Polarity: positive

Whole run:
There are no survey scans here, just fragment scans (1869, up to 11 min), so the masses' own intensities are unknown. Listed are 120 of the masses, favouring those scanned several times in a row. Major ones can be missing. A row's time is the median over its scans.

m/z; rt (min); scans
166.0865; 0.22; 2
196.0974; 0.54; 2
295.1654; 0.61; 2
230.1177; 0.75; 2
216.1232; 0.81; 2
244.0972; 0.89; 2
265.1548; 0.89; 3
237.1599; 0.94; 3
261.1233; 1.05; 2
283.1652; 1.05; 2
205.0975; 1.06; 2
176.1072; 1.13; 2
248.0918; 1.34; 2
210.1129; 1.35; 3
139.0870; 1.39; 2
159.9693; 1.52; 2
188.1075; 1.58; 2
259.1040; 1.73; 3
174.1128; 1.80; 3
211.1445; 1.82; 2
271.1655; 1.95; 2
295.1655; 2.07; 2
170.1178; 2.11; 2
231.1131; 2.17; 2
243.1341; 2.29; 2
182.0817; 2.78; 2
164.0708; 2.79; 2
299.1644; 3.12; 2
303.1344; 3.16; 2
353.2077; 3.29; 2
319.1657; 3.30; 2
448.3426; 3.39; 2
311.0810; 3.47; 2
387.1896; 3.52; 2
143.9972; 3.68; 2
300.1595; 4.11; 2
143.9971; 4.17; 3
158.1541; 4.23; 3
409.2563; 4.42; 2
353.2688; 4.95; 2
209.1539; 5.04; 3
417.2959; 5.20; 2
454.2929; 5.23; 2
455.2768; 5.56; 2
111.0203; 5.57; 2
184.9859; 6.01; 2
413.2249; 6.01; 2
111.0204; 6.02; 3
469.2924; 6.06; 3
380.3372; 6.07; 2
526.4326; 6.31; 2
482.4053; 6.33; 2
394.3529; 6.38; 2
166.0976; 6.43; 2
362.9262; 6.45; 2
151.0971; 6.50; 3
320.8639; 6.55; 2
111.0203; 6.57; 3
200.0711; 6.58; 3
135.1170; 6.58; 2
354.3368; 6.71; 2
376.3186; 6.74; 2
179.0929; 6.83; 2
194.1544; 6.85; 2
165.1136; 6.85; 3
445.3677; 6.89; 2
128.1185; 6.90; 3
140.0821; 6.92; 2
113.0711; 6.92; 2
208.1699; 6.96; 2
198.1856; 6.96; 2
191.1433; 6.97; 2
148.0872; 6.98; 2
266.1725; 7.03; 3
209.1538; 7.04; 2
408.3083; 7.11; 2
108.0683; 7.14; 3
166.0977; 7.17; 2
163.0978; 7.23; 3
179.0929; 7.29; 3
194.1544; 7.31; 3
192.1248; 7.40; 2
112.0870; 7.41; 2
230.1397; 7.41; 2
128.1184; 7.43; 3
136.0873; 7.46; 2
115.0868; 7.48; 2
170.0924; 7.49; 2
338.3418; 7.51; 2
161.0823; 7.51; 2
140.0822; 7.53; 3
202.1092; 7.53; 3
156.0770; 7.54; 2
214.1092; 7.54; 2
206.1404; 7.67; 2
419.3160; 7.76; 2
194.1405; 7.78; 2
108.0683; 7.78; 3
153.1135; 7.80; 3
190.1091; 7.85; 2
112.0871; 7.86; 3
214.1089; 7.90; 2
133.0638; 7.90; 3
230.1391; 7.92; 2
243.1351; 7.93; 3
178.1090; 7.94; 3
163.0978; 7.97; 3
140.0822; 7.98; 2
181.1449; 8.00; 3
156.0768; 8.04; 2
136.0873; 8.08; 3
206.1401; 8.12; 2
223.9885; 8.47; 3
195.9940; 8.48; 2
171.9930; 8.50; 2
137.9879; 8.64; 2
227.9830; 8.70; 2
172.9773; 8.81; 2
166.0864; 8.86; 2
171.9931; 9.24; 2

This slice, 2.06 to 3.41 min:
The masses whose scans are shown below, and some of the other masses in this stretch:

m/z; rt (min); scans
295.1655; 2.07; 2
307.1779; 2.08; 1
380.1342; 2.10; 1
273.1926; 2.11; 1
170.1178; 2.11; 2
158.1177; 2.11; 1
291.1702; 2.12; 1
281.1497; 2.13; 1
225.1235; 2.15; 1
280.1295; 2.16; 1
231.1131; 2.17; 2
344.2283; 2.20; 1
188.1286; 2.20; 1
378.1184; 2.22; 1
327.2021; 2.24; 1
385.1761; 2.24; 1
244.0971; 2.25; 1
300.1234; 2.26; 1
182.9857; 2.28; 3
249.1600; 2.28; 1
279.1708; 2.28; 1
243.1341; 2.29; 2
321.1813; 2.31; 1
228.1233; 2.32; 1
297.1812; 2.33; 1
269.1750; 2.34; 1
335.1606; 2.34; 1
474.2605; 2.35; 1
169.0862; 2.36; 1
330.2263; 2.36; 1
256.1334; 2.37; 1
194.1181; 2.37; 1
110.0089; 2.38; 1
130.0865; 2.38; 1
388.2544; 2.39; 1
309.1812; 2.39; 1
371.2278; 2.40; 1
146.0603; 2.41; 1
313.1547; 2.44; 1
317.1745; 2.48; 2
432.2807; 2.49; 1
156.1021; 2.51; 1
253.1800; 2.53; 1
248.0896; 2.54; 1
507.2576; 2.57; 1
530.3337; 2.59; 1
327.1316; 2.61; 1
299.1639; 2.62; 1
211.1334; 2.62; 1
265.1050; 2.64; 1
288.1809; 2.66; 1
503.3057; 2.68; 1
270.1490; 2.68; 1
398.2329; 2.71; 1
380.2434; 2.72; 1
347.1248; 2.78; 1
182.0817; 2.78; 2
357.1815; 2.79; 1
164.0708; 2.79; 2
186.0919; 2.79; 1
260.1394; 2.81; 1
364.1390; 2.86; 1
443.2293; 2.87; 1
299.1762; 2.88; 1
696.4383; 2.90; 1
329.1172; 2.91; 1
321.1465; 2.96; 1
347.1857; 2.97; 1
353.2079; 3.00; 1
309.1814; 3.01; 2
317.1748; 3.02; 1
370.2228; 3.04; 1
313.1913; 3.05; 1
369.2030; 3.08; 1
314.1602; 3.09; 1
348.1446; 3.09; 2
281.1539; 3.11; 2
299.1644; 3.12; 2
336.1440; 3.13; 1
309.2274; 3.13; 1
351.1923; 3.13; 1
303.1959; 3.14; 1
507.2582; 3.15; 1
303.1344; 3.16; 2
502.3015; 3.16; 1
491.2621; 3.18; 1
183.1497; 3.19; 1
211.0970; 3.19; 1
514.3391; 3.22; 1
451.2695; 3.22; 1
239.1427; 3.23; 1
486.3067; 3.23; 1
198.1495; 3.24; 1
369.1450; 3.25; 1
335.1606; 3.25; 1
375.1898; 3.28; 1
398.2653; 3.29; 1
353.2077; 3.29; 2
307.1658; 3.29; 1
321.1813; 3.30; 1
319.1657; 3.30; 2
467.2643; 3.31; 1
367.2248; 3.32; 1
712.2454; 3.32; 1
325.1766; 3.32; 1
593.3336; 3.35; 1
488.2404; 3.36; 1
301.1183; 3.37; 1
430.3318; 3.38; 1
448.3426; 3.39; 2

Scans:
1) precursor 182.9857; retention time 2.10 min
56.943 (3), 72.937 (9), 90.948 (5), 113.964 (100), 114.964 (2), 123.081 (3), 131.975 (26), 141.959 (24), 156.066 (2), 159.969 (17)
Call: Likely inorganic or metal-containing ion. (p = 0.80)

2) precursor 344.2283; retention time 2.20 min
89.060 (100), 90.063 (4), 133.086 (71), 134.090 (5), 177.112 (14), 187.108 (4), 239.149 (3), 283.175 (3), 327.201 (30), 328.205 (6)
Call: Best structure, with high confidence: heptaethylene glycol, OCCOCCOCCOCCOCCOCCOCCO (C14H30O8, [M+NH4]+). (p = 0.96). Likely class: Organooxygen compounds.
Annotated peaks: 327.201 C14H31O8+ loss of NH3 | 177.112 C8H17O4+ (piece *CCOCCOCCOCCO) | 133.086 C6H13O3+ (piece *CCOCCOCCO) | 89.060 C4H9O2+ (piece *CCOCCO)
Ranked candidates for C14H30O8 [M+NH4]+: heptaethylene glycol, OCCOCCOCCOCCOCCOCCOCCO: 0.96 | none of these: 0.04

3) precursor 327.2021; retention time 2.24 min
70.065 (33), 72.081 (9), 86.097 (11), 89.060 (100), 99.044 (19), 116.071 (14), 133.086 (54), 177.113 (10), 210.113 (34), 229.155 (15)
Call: Elutes with scan 2, and the two masses fit one molecule, C14H30O8, as [M+NH4]+ there and [M+H]+ here. Going by this scan only: By mass alone: 133.086 C6H13O3+, 116.071 C5H10NO2+, 99.044 C5H7O2+, 89.060 C4H9O2+, 86.097 C5H12N+, 72.081 C4H10N+, 70.065 C4H8N+. Possible markers: 133.086 (polyethylene glycol unit), 89.060 (polyethylene glycol unit), 70.065 (proline immonium).

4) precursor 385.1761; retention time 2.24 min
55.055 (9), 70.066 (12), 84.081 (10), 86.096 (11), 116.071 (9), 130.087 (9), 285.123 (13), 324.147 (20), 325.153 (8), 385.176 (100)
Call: Ion formula probably C21H25N2O5+. (p = 0.87).
Annotated peaks: 385.176 precursor | 324.147 C19H20N2O3+• | 285.123 C16H17N2O3+ | 130.087 C6H12NO2+ | 116.071 C5H10NO2+ | 86.096 C5H12N+ | 84.081 C5H10N+ | 70.066 C4H8N+ | 55.055 C4H7+
Ranked candidates: (4-oxo-3-phenoxychromen-7-yl) 2-amino-3-methylpentanoate, CCC(C)C(N)C(=O)Oc1ccc2c(=O)c(Oc3ccccc3)coc2c1 as [M+NH4]+: 0.12 | CCC1COc2cc(C(=O)OC)ccc2CN1C(=O)Nc1ccc(OC)cc1 as [M+H]+: 0.06 | none of these: 0.82

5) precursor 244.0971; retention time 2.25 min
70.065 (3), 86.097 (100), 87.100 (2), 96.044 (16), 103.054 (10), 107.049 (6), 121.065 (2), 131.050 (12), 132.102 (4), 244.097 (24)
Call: Ion formula probably C14H14NO3+.

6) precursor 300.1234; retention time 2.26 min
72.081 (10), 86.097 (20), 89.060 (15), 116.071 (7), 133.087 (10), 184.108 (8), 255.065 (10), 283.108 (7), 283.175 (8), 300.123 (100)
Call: Ion formula probably C17H18NO4+. (p = 0.81).
Annotated peaks: 300.123 precursor | 255.065 C15H11O4+ loss of C2H7N | 116.071 C5H10NO2+ | 86.097 C5H12N+ | 72.081 C4H10N+

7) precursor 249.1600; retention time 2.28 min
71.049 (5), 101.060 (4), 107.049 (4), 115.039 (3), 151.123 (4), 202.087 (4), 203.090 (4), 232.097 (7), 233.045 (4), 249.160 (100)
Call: Ion formula probably C14H21N2O2+. This scan alone may not settle the call.

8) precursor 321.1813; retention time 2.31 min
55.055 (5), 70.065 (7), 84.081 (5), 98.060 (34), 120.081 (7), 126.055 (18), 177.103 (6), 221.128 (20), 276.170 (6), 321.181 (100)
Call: Candidate ion formulas, none certain: C17H25N2O4+ 0.51. Under C17H25N2O4+: assigned ions: 221.128 C12H17N2O2+, 177.103 C10H13N2O+, 126.055 C6H8NO2+, 120.081 C8H10N+, 98.060 C5H8NO+, 84.081 C5H10N+, 70.065 C4H8N+, 55.055 C4H7+.

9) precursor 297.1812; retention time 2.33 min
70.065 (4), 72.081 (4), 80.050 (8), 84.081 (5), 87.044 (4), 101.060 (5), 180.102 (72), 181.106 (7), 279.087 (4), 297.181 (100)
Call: Ion formula probably C15H25N2O4+. This scan alone may not settle the call. (p = 0.70).
Annotated peaks: 297.181 precursor | 180.102 C10H14NO2+ | 101.060 C5H9O2+ | 87.044 C4H7O2+ | 84.081 C5H10N+ | 80.050 C5H6N+ | 72.081 C4H10N+ | 70.065 C4H8N+

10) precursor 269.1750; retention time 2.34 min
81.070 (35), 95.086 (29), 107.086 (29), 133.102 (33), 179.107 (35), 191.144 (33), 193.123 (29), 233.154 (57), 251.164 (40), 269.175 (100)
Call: Losses from the precursor: H2O to 251.164, 2 H2O to 233.154. By mass alone: 133.102 C10H13+, 107.086 C8H11+, 95.086 C7H11+, 81.070 C6H9+.

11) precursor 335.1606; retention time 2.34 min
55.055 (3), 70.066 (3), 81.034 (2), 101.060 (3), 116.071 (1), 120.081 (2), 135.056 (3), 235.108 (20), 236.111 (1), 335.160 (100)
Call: Ion formula probably C17H23N2O5+. This scan alone may not settle the call. (p = 0.77).
Annotated peaks: 335.160 precursor | 235.108 C12H15N2O3+ | 135.056 C7H7N2O+ | 120.081 C8H10N+ | 116.071 C5H10NO2+ | 101.060 C5H9O2+ | 81.034 C5H5O+ | 70.066 C4H8N+ | 55.055 C4H7+

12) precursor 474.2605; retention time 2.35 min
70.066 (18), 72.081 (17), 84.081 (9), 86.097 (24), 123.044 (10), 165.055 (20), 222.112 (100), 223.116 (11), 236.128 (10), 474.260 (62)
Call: [M+H]+ of C25H35N3O6, probably Di-dihydrocaffeoyl spermidine, O=C(CCc1ccc(O)c(O)c1)NCCCCNCCCNC(=O)CCc1ccc(O)c(O)c1. (p = 0.76). Likely class: Phenols.
Annotated peaks: 474.260 precursor | 236.128 C13H18NO3+ (piece *CCCCNC(=O)CCc1ccc(O)c(O)c1) | 222.112 C12H16NO3+ (piece *CCCNC(=O)CCc1ccc(O)c(O)c1) | 165.055 C9H9O3+ (piece *C(=O)CCc1ccc(O)c(O)c1) | 123.044 C7H7O2+ (piece *Cc1ccc(O)c(O)c1) | 86.097 C5H12N+ | 84.081 C5H10N+ | 72.081 C4H10N+ | 70.066 C4H8N+
Ranked candidates for C25H35N3O6 [M+H]+: Di-dihydrocaffeoyl spermidine, O=C(CCc1ccc(O)c(O)c1)NCCCCNCCCNC(=O)CCc1ccc(O)c(O)c1: 0.76 | NCCCCN(CCCNC(=O)CCc1ccc(O)c(O)c1)C(=O)CCc1ccc(O)c(O)c1: 0.06 | NCCCNCCCCN(C(=O)CCc1ccc(O)c(O)c1)C(=O)CCc1ccc(O)c(O)c1: 0.03 | NCCCN(CCCCNC(=O)CCc1ccc(O)c(O)c1)C(=O)CCc1ccc(O)c(O)c1: 0.03 | none of these: 0.12

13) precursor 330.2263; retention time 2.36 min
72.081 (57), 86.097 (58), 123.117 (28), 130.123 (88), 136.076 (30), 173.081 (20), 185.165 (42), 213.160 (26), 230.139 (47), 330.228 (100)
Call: Ion formula probably C17H32NO5+. This scan alone may not settle the call. (p = 0.54).
Annotated peaks: 330.228 precursor | 230.139 C11H20NO4+ | 173.081 C8H13O4+ | 136.076 C8H10NO+ | 130.123 C7H16NO+ | 123.117 C9H15+ | 86.097 C5H12N+ | 72.081 C4H10N+

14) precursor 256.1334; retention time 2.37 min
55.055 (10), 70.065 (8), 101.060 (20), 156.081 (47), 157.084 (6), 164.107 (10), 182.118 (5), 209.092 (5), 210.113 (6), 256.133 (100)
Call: Ion C16H18NO2+, likely [M]+ of C16H18NO2; structure open. (p = 0.85). Likely class: Pyridines and derivatives.
Annotated peaks: 256.133 precursor | 164.107 C10H14NO+ loss of C6H4O | 156.081 C11H10N+ | 101.060 C5H9O2+ | 70.065 C4H8N+ | 55.055 C4H7+
Ranked candidates for C16H18NO2 [M]+: O=C(O)CCCC[n+]1ccc(-c2ccccc2)cc1 (in silico): 0.20 | none of these: 0.80

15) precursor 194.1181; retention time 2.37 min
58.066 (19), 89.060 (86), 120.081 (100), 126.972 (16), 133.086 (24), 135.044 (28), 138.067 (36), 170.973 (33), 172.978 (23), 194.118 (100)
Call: Ion formula probably C11H16NO2+. (p = 0.57).
Annotated peaks: 194.118 precursor | 135.044 C8H7O2+ loss of C3H9N | 120.081 C8H10N+ loss of C3H6O2 | 58.066 C3H8N+

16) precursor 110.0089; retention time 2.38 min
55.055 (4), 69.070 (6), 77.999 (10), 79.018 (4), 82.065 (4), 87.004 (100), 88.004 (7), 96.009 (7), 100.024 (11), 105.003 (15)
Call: Reads as magnesium adduct ion (MgC3H4NO2+). (p = 0.94)

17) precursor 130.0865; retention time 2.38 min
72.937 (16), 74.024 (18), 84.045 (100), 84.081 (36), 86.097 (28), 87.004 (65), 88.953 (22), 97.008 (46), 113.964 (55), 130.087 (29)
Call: Ion C6H12NO2+, likely [M+H]+ of C6H11NO2; structure open. Some main peaks are unassigned, so the spectrum may be mixed.

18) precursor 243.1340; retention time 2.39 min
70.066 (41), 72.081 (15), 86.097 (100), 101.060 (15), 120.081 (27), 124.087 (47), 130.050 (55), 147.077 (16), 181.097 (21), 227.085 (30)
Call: Ion C11H19N2O4+, likely [M+H]+ of C11H18N2O4; structure open. (p = 0.71). Likely class: Carboxylic acids and derivatives.
Annotated peaks: 181.097 C9H13N2O2+ loss of C2H6O2 | 147.077 C5H11N2O3+ loss of C6H8O | 130.050 C5H8NO3+ | 120.081 C8H10N+ | 101.060 C5H9O2+ | 86.097 C5H12N+ | 72.081 C4H10N+ | 70.066 C4H8N+

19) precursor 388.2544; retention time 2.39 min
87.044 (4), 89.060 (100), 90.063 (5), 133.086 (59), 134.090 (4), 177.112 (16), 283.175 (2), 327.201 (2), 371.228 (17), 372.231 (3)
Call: Best structure, with high confidence: Octaethylene glycol, OCCOCCOCCOCCOCCOCCOCCOCCO (C16H34O9, [M+NH4]+). (p = 0.90). Likely class: Organooxygen compounds.
Annotated peaks: 371.228 C16H35O9+ loss of NH3 | 177.112 C8H17O4+ (piece *CCOCCOCCOCCO) | 133.086 C6H13O3+ (piece *CCOCCOCCO) | 89.060 C4H9O2+ (piece *CCOCCO)
Ranked candidates for C16H34O9 [M+NH4]+: Octaethylene glycol, OCCOCCOCCOCCOCCOCCOCCOCCO: 0.90 | none of these: 0.10

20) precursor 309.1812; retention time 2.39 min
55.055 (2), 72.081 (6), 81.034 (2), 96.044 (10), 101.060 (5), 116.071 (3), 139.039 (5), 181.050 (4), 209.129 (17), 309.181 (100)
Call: Ion C16H25N2O4+, likely [M+H]+ of C16H24N2O4; structure open. (p = 0.80). Likely class: Carboxylic acids and derivatives. This scan alone may not settle the call.
Annotated peaks: 309.181 precursor | 209.129 C11H17N2O2+ | 181.050 C9H9O4+ | 139.039 C7H7O3+ | 116.071 C5H10NO2+ | 101.060 C5H9O2+ | 96.044 C5H6NO+ | 81.034 C5H5O+ | 72.081 C4H10N+ | 55.055 C4H7+
Ranked candidates for C16H24N2O4 [M+H]+: CC(=O)NC(C(=O)NC(CO)Cc1ccc(O)cc1)C(C)C (in silico): 0.15 | none of these: 0.85

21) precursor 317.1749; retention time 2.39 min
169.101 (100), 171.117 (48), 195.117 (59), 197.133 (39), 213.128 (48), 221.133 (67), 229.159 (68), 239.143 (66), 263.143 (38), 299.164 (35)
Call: Losses from the precursor: H2O to 299.164, 3 H2O to 263.143, C6H10O4 to 171.117. By mass alone: 171.117 C13H15+, 169.101 C13H13+.

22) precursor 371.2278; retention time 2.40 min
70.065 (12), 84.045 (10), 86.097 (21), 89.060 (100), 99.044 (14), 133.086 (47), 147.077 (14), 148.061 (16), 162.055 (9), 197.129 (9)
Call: Elutes with scan 19, and together they fit one molecule, C16H34O9, as [M+NH4]+ there and [M+H]+ here. Going by this scan only: By mass alone: 148.061 C5H10NO4+, 147.077 C5H11N2O3+, 133.086 C6H13O3+, 99.044 C5H7O2+, 89.060 C4H9O2+, 86.097 C5H12N+, 84.045 C4H6NO+, 70.065 C4H8N+. Possible markers: 133.086 (polyethylene glycol unit), 89.060 (polyethylene glycol unit), 86.097 (leucine or isoleucine immonium).

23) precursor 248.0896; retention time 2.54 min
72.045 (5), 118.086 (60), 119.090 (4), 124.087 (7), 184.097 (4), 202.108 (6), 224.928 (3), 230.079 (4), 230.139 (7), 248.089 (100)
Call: Ion C11H15NNaO4+, likely [M+Na]+ of C11H15NO4; structure open. This ion alone may not settle the call. (p = 0.93).
Annotated peaks: 248.089 precursor | 230.079 C11H13NNaO3+ loss of H2O | 184.097 C9H14NO3+ loss of C2HNaO | 118.086 C5H12NO2+ | 72.045 C3H6NO+

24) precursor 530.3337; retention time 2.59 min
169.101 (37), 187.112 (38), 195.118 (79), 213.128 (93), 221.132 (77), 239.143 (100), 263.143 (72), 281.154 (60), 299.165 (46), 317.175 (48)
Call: By mass alone: 169.101 C13H13+.

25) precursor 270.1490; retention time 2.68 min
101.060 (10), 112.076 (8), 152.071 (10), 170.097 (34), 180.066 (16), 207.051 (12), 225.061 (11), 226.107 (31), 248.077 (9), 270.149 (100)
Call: Ion C17H20NO2+, likely [M+H]+ of C17H19NO2; structure open. (p = 0.81).
Annotated peaks: 270.149 precursor | 170.097 C12H12N+ | 152.071 C8H10NO2+ | 112.076 C6H10NO+ | 101.060 C5H9O2+

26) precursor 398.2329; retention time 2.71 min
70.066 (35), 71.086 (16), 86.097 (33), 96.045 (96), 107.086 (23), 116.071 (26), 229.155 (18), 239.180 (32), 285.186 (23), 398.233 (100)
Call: Ion formula probably C24H32NO4+. (p = 0.56).
Annotated peaks: 398.233 precursor | 285.186 C19H25O2+ | 239.180 C18H23+ | 116.071 C5H10NO2+ | 107.086 C8H11+ | 96.045 C5H6NO+ | 86.097 C5H12N+ | 71.086 C5H11+ | 70.066 C4H8N+

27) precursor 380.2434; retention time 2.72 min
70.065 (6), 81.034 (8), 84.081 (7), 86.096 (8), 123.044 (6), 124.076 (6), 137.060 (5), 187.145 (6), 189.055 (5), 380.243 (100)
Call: Ion formula probably C21H34NO5+. (p = 0.83).
Annotated peaks: 380.243 precursor | 189.055 C11H9O3+ | 137.060 C8H9O2+ | 124.076 C7H10NO+ | 123.044 C7H7O2+ | 86.096 C5H12N+ | 84.081 C5H10N+ | 81.034 C5H5O+ | 70.065 C4H8N+

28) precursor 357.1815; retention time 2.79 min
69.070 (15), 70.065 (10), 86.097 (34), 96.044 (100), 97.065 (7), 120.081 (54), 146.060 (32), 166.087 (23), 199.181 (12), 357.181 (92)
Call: Ion C20H25N2O4+, likely [M+H]+ of C20H24N2O4; structure open. (p = 0.83). Likely class: Carboxylic acids and derivatives.
Annotated peaks: 357.181 precursor | 166.087 C9H12NO2+ | 146.060 C9H8NO+ | 120.081 C8H10N+ | 97.065 C6H9O+ | 96.044 C5H6NO+ | 86.097 C5H12N+ | 70.065 C4H8N+ | 69.070 C5H9+

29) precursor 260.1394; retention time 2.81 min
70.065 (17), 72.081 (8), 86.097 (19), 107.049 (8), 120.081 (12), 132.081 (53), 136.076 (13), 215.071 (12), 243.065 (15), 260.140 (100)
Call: Ion formula probably C14H18N3O2+. (p = 0.59).
Annotated peaks: 260.140 precursor | 136.076 C8H10NO+ | 132.081 C9H10N+ | 120.081 C8H10N+ | 107.049 C7H7O+ | 86.097 C5H12N+ | 72.081 C4H10N+ | 70.065 C4H8N+

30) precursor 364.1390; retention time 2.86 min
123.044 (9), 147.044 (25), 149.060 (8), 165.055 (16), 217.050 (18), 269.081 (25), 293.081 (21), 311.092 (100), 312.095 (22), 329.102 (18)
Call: Ion C18H22NO7+, likely [M+NH4]+ of C18H18O7; structure open. (p = 0.98).
Annotated peaks: 329.102 C18H17O6+ loss of H2O + NH3 | 311.092 C18H15O5+ loss of 2 H2O + NH3 | 293.081 C18H13O4+ | 269.081 C16H13O4+ | 217.050 C12H9O4+ | 165.055 C9H9O3+ | 149.060 C9H9O2+ | 147.044 C9H7O2+ | 123.044 C7H7O2+

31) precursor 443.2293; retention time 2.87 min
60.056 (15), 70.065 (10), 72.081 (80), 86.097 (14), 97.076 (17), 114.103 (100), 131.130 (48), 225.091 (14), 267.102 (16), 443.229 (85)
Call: Ion C23H31N4O5+, likely [M+H]+ of C23H30N4O5; structure open. (p = 0.98).
Annotated peaks: 443.229 precursor | 267.102 C17H15O3+ | 225.091 C15H13O2+ | 131.130 C5H15N4+ | 114.103 C5H12N3+ | 97.076 C5H9N2+ | 86.097 C5H12N+ | 72.081 C4H10N+ | 70.065 C4H8N+

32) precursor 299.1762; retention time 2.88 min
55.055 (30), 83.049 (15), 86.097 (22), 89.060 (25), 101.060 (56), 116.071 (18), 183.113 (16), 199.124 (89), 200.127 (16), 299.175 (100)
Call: By mass alone: 116.071 C5H10NO2+, 101.060 C5H9O2+, 89.060 C4H9O2+, 86.097 C5H12N+, 83.049 C5H7O+, 55.055 C4H7+. Possible markers: 89.060 (polyethylene glycol unit), 86.097 (leucine or isoleucine immonium).

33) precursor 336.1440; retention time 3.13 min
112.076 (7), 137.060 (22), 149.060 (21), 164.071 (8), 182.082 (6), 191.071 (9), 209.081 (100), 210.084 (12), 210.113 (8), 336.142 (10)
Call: Ion formula C17H22NO6+; adduct and structure open. (p = 0.95).
Annotated peaks: 336.142 precursor | 210.113 C11H16NO3+ | 209.081 C11H13O4+ | 191.071 C11H11O3+ | 182.082 C9H12NO3+ | 164.071 C9H10NO2+ | 149.060 C9H9O2+ | 137.060 C8H9O2+ | 112.076 C6H10NO+

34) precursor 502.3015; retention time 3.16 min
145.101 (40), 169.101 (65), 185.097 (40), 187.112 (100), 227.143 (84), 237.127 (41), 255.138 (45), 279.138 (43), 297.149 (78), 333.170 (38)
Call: Ion C25H44NO9+, likely [M+NH4]+ of C25H40O9; structure open. (p = 0.95).
Annotated peaks: 255.138 C17H19O2+ | 237.127 C17H17O+ | 227.143 C16H19O+ | 187.112 C13H15O+ | 185.097 C13H13O+ | 169.101 C13H13+ | 145.101 C11H13+

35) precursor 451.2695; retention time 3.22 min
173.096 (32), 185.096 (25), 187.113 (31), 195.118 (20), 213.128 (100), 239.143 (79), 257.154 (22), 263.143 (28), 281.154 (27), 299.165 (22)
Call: Ion C25H39O7+, likely [M+H]+ of C25H38O7; structure open. (p = 0.97).
Annotated peaks: 257.154 C17H21O2+ | 239.143 C17H19O+ | 213.128 C15H17O+ | 195.118 C15H15+ | 187.113 C13H15O+ | 185.096 C13H13O+ | 173.096 C12H13O+

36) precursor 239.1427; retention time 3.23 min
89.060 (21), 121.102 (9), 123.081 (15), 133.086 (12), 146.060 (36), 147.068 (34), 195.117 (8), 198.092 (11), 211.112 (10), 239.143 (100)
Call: Losses from the precursor: C2H4 to 211.112. By mass alone: 133.086 C6H13O3+, 123.081 C8H11O+, 121.102 C9H13+, 89.060 C4H9O2+. Possible markers: 133.086 (polyethylene glycol unit), 89.060 (polyethylene glycol unit).

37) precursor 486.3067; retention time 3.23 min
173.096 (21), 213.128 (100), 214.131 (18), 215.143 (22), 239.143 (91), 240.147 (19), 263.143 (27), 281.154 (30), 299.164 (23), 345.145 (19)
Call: Ion C25H44NO8+, likely [M+NH4]+ of C25H40O8; structure open. (p = 0.92).
Annotated peaks: 263.143 C19H19O+ | 239.143 C17H19O+ | 215.143 C15H19O+ | 213.128 C15H17O+ | 173.096 C12H13O+

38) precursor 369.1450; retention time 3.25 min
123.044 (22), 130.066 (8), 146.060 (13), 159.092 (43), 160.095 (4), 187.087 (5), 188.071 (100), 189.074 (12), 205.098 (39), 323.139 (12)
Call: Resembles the [M+H]+ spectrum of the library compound (O=C(CCc1ccccc1)NC(Cc1c[nH]c2ccccc12)C(=O)O, m/z 337.1547); the precursor differs by +O2. 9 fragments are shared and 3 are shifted. Ion C20H21N2O5+, neutral C20H20N2O5. Reads as two more oxygens. Treat the relationship as a lead only.
Annotated peaks: 323.139 C19H19N2O3+ loss of CH2O2 | 205.098 C11H13N2O2+ | 188.071 C11H10NO2+ | 187.087 C11H11N2O+ | 159.092 C10H11N2+ | 146.060 C9H8NO+ | 130.066 C9H8N+ | 123.044 C7H7O2+

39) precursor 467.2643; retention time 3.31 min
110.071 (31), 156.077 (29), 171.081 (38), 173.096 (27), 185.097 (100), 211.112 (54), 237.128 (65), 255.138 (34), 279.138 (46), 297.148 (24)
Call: Ion C25H39O8+, likely [M+H]+ of C25H38O8; structure open. (p = 0.93).
Annotated peaks: 255.138 C17H19O2+ | 237.128 C17H17O+ | 211.112 C15H15O+ | 185.097 C13H13O+ | 173.096 C12H13O+ | 171.081 C12H11O+

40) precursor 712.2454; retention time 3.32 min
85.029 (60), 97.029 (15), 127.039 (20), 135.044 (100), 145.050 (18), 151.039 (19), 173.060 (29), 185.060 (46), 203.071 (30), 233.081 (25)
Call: Ion C32H42NO17+, likely [M+NH4]+ of C32H38O17; structure open. (p = 0.98). Likely class: Lignan glycosides.
Annotated peaks: 233.081 C13H13O4+ | 203.071 C12H11O3+ | 185.060 C12H9O2+ | 173.060 C11H9O2+ | 151.039 C8H7O3+ | 145.050 C6H9O4+ | 135.044 C8H7O2+ | 127.039 C6H7O3+ | 97.029 C5H5O2+ | 85.029 C4H5O2+
Ranked candidates for C32H38O17 [M+NH4]+: Sesaminol glucosyl-(1->2)-glucoside, OCC1OC(OC2C(Oc3cc4c(cc3C3OCC5C(c6ccc7c(c6)OCO7)OCC35)OCO4)OC(CO)C(O)C2O)C(O)C(O)C1O: 0.15 | OCC1OC(OC2C(CO)OC(Oc3cc4c(cc3C3OCC5C(c6ccc7c(c6)OCO7)OCC35)OCO4)C(O)C2O)C(O)C(O)C1O: 0.14 | OCC1OC(OC2C(O)C(CO)OC(Oc3cc4c(cc3C3OCC5C(c6ccc7c(c6)OCO7)OCC35)OCO4)C2O)C(O)C(O)C1O: 0.11 | Neocuscutoside C, OCC1OC(OCC2OC(Oc3cc4c(cc3C3OCC5C(c6ccc7c(c6)OCO7)OCC35)OCO4)C(O)C(O)C2O)C(O)C(O)C1O: 0.05 | none of these: 0.55

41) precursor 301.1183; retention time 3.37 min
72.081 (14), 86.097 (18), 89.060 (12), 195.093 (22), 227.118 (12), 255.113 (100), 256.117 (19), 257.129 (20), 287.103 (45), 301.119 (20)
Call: Ion C16H17N2O4+, likely [M+H]+ of C16H16N2O4; structure open. (p = 0.92).
Annotated peaks: 301.119 precursor | 287.103 C15H15N2O4+ loss of CH2 | 257.129 C15H17N2O2+ loss of CO2 | 255.113 C15H15N2O2+ loss of CH2O2 | 227.118 C14H15N2O+ loss of C2H2O3 | 195.093 C13H11N2+ | 72.081 C4H10N+
Ranked candidates for C16H16N2O4 [M+H]+: CCc1c(C(=O)O)ncc2[nH]c3cc(OC)c(OC)cc3c12 (in silico): 0.05 | CC1C=C2C(=NC1)c1ncccc1C2(CC(=O)O)CC(=O)O: 0.05 | O=C(O)CCc1ccc(-c2ccc(CCC(=O)O)cn2)nc1: 0.05 | COc1ccc2[nH]c3c(c2c1)CCN1C(=O)CCC31C(=O)O: 0.04 | none of these: 0.81

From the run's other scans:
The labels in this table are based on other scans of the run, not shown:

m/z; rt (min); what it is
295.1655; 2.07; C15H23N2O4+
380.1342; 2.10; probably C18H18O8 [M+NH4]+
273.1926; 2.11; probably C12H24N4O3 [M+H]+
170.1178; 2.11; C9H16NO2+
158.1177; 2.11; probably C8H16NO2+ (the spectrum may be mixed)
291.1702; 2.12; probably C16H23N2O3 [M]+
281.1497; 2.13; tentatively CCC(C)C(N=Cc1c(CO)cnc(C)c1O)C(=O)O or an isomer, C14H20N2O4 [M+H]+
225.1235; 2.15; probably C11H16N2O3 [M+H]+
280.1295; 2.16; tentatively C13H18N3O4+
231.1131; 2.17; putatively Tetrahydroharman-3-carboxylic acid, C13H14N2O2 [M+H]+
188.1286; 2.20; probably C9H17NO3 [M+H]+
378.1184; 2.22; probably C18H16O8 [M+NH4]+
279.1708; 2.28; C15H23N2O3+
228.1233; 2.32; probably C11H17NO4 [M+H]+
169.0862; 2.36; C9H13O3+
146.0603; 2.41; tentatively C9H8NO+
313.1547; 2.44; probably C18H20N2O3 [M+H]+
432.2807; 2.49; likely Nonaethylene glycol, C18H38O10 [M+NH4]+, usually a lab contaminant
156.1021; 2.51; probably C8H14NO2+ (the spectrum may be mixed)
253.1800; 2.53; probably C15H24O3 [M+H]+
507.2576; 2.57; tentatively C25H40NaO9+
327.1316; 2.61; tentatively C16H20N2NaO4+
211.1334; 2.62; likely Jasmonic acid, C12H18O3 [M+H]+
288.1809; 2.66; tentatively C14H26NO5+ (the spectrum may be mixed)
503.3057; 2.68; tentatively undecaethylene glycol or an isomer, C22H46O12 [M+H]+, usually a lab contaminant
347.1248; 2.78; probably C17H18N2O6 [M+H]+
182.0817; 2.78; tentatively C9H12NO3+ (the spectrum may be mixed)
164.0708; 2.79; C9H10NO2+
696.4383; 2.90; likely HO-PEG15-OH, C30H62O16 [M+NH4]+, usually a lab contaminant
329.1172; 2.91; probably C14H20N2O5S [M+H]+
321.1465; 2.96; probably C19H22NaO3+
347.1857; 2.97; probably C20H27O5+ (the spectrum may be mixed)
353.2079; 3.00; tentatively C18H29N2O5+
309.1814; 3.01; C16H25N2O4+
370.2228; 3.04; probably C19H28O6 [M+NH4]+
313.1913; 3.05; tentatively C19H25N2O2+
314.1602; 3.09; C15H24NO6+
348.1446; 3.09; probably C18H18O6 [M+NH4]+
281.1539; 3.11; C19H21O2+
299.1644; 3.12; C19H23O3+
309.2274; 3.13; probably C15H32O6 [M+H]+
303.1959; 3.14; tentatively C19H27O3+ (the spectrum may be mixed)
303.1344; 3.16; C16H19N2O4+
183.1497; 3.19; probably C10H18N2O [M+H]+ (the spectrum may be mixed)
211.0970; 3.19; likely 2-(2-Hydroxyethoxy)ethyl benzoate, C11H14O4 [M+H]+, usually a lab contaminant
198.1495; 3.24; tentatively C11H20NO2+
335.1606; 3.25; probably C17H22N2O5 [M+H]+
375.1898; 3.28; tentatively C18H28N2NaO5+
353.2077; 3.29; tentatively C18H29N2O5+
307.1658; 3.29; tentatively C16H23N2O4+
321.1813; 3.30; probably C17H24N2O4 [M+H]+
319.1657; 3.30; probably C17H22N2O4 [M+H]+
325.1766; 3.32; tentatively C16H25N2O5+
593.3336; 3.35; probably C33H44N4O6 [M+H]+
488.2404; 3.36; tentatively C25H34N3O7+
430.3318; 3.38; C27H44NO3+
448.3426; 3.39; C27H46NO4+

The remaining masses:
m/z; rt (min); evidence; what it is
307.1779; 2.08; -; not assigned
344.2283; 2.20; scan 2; heptaethylene glycol, C14H30O8 [M+NH4]+, usually a lab contaminant
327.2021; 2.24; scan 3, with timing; probably [M+H]+ of the molecule that gives 344.2283 (heptaethylene glycol), usually a lab contaminant
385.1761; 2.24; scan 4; tentatively C21H25N2O5+
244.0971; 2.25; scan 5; tentatively C14H14NO3+
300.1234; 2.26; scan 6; tentatively C17H18NO4+
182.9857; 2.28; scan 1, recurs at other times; probably an inorganic or metal-containing ion (perhaps background, or a peak's tail)
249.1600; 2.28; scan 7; tentatively C14H21N2O2+
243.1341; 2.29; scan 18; probably C11H18N2O4 [M+H]+
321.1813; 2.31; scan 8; not assigned
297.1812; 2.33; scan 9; tentatively C15H25N2O4+
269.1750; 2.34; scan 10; not assigned
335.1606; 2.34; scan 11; tentatively C17H23N2O5+
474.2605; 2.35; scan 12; likely Di-dihydrocaffeoyl spermidine, C25H35N3O6 [M+H]+
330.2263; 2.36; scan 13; tentatively C17H32NO5+
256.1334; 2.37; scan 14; probably C16H18NO2 [M]+
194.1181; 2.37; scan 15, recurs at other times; tentatively C11H16NO2+ (perhaps background, or a peak's tail)
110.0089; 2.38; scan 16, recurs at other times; probably a magnesium adduct ion (perhaps background, or a peak's tail)
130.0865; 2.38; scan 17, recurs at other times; probably C6H11NO2 [M+H]+ (the spectrum may be mixed) (perhaps background, or a peak's tail)
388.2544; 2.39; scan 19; Octaethylene glycol, C16H34O9 [M+NH4]+, usually a lab contaminant
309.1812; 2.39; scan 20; probably C16H24N2O4 [M+H]+
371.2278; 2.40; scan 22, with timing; probably [M+H]+ of the molecule that gives 388.2544 (Octaethylene glycol), usually a lab contaminant
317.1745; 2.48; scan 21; not assigned
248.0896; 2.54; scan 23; probably C11H15NO4 [M+Na]+
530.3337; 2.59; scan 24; not assigned
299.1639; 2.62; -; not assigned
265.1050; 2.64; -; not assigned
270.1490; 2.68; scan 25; probably C17H19NO2 [M+H]+
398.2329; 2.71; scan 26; tentatively C24H32NO4+
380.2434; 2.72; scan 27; tentatively C21H34NO5+
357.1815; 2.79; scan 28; probably C20H24N2O4 [M+H]+
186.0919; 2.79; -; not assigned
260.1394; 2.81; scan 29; tentatively C14H18N3O2+
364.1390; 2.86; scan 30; probably C18H18O7 [M+NH4]+
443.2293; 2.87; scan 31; probably C23H30N4O5 [M+H]+
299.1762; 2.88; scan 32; not assigned
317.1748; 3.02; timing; probably [M+H-2H2O]+ of the molecule that gives 370.2228 (C19H28O6)
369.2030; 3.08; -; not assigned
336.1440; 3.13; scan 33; C17H22NO6+
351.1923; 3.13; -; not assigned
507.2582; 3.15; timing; probably [M+Na]+ of the molecule that gives 502.3015 (C25H40O9)
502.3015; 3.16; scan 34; probably C25H40O9 [M+NH4]+
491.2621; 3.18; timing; probably [M+Na]+ of the molecule that gives 486.3067 (C25H40O8)
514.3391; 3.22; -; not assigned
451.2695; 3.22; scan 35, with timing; probably [M+H-H2O]+ of the molecule that gives 486.3067 (C25H40O8)
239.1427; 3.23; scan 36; not assigned
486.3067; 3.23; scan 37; probably C25H40O8 [M+NH4]+
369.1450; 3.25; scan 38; probably C20H20N2O5 [M+H]+
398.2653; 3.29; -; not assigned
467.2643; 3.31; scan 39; probably C25H38O8 [M+H]+
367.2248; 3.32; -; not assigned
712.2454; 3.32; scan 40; probably C32H38O17 [M+NH4]+
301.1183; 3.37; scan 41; probably C16H16N2O4 [M+H]+

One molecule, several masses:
- At 2.20 min, 2 masses probably come from one molecule, heptaethylene glycol (C14H30O8), usually a lab contaminant: 344.2283 [M+NH4]+ and 327.2021 [M+H]+.
- At 2.39 min, 2 masses probably come from one molecule, Octaethylene glycol (C16H34O9), usually a lab contaminant: 388.2544 [M+NH4]+ and 371.2278 [M+H]+.
- At 3.04 min, 2 masses probably come from one molecule, C19H28O6: 370.2228 [M+NH4]+ and 317.1748 [M+H-2H2O]+.
- At 3.16 min, 2 masses probably come from one molecule, C25H40O9: 502.3015 [M+NH4]+ and 507.2582 [M+Na]+.
- At 3.23 min, 3 masses probably come from one molecule, C25H40O8: 486.3067 [M+NH4]+, 491.2621 [M+Na]+ and 451.2695 [M+H-H2O]+.